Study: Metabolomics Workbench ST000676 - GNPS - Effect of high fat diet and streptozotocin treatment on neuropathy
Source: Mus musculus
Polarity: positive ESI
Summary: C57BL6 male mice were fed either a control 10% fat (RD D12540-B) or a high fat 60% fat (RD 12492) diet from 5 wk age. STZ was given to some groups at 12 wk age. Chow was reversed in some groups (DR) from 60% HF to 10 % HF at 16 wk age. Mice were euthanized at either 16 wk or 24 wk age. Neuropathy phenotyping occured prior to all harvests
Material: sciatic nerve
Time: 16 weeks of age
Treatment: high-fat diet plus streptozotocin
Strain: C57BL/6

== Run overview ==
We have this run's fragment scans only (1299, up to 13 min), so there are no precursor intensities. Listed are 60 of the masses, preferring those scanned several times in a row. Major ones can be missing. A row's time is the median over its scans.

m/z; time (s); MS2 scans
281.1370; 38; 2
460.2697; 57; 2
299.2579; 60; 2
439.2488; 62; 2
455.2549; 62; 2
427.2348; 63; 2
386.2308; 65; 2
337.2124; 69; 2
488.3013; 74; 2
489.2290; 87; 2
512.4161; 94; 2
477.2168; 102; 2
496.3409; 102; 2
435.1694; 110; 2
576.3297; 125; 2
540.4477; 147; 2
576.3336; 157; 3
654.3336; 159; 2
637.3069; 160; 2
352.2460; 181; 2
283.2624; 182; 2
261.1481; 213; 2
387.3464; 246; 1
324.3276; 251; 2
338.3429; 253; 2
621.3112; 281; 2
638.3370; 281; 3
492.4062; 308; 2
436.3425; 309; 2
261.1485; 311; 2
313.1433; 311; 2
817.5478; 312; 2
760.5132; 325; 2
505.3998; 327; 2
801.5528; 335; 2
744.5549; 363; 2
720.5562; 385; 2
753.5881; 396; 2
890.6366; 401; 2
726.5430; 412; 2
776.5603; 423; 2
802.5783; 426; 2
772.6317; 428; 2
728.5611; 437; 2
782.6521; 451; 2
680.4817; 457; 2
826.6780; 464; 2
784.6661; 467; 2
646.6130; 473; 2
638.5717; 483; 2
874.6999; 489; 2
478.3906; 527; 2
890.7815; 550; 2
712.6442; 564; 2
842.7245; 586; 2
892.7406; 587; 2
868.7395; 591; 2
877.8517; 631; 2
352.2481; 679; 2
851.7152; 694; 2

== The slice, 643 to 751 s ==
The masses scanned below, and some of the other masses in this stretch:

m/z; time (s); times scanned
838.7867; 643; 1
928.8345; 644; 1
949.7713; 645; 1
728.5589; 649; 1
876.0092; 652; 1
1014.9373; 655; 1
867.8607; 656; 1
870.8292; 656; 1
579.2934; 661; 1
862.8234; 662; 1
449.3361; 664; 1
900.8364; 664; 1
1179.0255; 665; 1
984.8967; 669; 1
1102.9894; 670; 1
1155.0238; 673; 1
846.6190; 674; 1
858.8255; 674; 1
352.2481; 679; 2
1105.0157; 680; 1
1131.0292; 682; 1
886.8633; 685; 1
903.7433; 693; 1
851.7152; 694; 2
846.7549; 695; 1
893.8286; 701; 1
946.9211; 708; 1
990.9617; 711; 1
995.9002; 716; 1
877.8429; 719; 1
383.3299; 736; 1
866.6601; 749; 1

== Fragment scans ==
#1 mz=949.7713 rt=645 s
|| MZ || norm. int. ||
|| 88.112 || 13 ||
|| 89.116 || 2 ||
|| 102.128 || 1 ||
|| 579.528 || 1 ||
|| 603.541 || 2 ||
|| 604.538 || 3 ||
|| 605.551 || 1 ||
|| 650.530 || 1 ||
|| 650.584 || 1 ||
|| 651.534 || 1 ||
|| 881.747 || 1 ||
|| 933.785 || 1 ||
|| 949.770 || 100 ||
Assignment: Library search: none. Formula: undetermined. Fragments with one fitting formula: 102.128 C6H16N+, 88.112 C5H14N+.

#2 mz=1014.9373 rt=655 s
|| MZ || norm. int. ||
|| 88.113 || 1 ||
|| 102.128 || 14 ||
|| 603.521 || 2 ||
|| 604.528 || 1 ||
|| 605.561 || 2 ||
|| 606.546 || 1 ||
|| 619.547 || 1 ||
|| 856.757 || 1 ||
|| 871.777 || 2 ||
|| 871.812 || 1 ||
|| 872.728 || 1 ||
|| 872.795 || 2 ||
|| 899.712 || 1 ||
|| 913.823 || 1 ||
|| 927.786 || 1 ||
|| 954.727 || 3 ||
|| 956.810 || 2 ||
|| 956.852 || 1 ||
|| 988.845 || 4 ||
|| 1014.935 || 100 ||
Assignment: Tentative composition C65H124NO6+. This scan alone may not settle the call.
Peak formulas, by exact mass: m/z 1014.935 C65H124NO6+ precursor; m/z 913.823 C59H109O6+; m/z 871.812 C57H107O5+; m/z 871.777 C56H103O6+; m/z 606.546 C38H72NO4+; m/z 604.528 C38H70NO4+; m/z 603.521 C38H69NO4+•

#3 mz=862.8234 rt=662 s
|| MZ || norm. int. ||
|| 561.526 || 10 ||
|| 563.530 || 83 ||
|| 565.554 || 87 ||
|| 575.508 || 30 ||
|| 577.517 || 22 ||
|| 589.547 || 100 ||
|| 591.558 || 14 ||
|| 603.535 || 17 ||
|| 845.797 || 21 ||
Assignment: Composition C55H108NO5+; not identified further. Likely class: Glycerolipids.
Peak formulas, by exact mass: m/z 845.797 C55H105O5+; m/z 577.517 C37H69O4+; m/z 565.554 C37H73O3+; m/z 561.526 C37H69O3+

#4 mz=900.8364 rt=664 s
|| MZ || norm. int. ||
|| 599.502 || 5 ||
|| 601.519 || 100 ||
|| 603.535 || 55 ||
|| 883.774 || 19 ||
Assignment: Tentative composition C58H110NO5+. Another ion of the same compound would help confirm this.
Peak formulas, by exact mass: m/z 603.535 C39H71O4+; m/z 601.519 C39H69O4+

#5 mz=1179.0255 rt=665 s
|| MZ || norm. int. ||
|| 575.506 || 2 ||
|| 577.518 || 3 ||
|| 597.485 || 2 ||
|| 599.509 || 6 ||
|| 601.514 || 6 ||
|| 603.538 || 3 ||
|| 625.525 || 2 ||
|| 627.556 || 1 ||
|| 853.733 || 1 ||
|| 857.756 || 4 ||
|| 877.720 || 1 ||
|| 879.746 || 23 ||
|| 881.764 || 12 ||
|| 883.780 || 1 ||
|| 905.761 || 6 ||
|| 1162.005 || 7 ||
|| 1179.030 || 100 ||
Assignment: Tentative composition C75H136NO8+.
Peak formulas, by exact mass: m/z 1179.030 C75H136NO8+ precursor; m/z 1162.005 C75H133O8+; m/z 905.761 C59H101O6+; m/z 879.746 C57H99O6+; m/z 857.756 C55H101O6+

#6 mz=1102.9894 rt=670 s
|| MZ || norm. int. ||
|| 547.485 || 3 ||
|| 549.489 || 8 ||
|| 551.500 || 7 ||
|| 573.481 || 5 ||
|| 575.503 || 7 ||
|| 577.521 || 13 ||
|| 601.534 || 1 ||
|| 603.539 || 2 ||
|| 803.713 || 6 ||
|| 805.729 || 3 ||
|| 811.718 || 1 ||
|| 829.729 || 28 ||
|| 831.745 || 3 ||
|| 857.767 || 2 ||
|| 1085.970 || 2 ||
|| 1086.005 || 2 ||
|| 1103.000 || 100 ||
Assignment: Tentative composition C69H132NO8+.

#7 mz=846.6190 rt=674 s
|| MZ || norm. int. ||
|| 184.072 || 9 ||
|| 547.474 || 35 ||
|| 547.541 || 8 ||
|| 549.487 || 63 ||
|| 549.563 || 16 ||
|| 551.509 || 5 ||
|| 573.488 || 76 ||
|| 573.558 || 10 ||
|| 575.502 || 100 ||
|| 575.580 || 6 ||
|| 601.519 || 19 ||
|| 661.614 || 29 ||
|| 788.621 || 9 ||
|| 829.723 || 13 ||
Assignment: Tentative composition C46H89NO10P+. Likely class: Glycerophospholipids.
Peak formulas, by exact mass: m/z 661.614 C43H81O4+; m/z 601.519 C39H69O4+; m/z 575.502 C37H67O4+; m/z 573.558 C39H73O2+; m/z 573.488 C37H65O4+; m/z 549.563 C37H73O2+; m/z 549.487 C35H65O4+; m/z 547.541 C37H71O2+; m/z 547.474 C35H63O4+; m/z 184.072 C5H15NO4P+

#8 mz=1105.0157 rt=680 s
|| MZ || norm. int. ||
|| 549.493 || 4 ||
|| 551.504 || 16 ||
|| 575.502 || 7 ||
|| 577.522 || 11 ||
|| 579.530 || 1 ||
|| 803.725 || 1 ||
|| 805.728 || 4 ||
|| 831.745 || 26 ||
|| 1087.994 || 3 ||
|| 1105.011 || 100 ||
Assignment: CCCCCCCCC=CCCCCCCCC(=O)OC(CCCCCCCCC)CCCCCC(=O)OCC(COC(=O)CCCCCCCCCCCCCCC)OC(=O)CCCCCCCCCCCCCCC or a close isomer (C69H130O8, [M+NH4]+).

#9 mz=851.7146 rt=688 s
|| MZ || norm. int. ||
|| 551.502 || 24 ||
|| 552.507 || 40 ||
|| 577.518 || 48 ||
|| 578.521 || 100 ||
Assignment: Tentative composition C53H96NaO6+.

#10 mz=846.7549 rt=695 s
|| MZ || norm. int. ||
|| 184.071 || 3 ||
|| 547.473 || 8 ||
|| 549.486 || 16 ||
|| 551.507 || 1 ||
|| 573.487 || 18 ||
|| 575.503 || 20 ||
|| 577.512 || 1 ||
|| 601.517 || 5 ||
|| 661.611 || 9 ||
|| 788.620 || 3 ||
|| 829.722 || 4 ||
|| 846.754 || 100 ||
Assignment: Level 3: TG 50:3 | C53H96O6 | [M+NH4]+. Only the total of carbons and double bonds is known.
Peak formulas, by exact mass: m/z 846.754 C53H100NO6+ precursor; m/z 829.722 C53H97O6+; m/z 661.611 C43H81O4+; m/z 601.517 C39H69O4+; m/z 575.503 C37H67O4+; m/z 573.487 C37H65O4+; m/z 549.486 C35H65O4+; m/z 547.473 C35H63O4+

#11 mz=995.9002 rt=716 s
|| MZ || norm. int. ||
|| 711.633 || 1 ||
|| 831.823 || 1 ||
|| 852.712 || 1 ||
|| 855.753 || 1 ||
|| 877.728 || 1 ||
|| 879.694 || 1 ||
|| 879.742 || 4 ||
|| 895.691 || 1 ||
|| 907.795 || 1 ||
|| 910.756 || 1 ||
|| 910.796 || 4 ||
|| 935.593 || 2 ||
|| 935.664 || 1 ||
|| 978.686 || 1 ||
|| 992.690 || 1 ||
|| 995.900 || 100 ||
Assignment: Composition C63H120NaO6+; not identified further. Another ion of the same compound would help confirm this.

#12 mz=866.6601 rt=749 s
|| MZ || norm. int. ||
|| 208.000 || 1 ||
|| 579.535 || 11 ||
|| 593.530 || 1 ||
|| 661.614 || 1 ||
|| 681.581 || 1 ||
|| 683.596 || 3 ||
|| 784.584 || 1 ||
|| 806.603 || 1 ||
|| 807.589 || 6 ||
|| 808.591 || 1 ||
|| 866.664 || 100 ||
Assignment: Probably PC 40:1, C48H94NO8P, as [M+Na]+.
Peak formulas, by exact mass: m/z 866.664 C48H94NNaO8P+ precursor; m/z 807.589 C45H85NaO8P+; m/z 806.603 C45H86NNaO7P+; m/z 661.614 C43H81O4+

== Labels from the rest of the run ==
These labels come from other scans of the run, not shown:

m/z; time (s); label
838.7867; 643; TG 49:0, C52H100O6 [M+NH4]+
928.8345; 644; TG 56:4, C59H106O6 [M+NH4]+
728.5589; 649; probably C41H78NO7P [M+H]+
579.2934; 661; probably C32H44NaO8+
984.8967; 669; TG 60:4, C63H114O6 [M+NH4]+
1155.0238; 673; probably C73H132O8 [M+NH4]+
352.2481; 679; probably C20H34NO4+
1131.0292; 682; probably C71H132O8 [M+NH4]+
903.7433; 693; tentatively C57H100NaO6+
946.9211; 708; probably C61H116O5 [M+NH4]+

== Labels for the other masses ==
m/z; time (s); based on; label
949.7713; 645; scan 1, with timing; probably [M+K]+ of the molecule that gives 928.8345 (TG 56:4)
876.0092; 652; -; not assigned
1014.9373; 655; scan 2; tentatively C65H124NO6+
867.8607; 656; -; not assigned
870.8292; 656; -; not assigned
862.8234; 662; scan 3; C55H108NO5+
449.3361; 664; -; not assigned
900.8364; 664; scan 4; tentatively C58H110NO5+
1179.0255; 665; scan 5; tentatively C75H136NO8+
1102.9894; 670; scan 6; tentatively C69H132NO8+
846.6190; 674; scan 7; tentatively C46H89NO10P+
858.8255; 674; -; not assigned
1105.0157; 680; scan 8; likely CCCCCCCCC=CCCCCCCCC(=O)OC(CCCCCCCCC)CCCCCC(=O)OCC(COC(=O)CCCCCCCCCCCCCCC)OC(=O)CCCCCCCCCCCCCCC or an isomer, C69H130O8 [M+NH4]+
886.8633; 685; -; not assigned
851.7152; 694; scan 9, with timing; probably [M+Na]+ of the molecule that gives 846.7549 (TG 50:3)
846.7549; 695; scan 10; TG 50:3, C53H96O6 [M+NH4]+
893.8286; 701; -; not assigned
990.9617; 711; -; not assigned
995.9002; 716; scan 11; probably C63H120NaO6+
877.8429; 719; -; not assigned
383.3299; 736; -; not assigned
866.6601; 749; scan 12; likely PC 40:1, C48H94NO8P [M+Na]+

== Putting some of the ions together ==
- At 644 s, 2 masses probably come from one molecule, TG 56:4 (C59H106O6): 928.8345 [M+NH4]+ and 949.7713 [M+K]+.
- At 695 s, 2 masses probably come from one molecule, TG 50:3 (C53H96O6): 846.7549 [M+NH4]+ and 851.7152 [M+Na]+.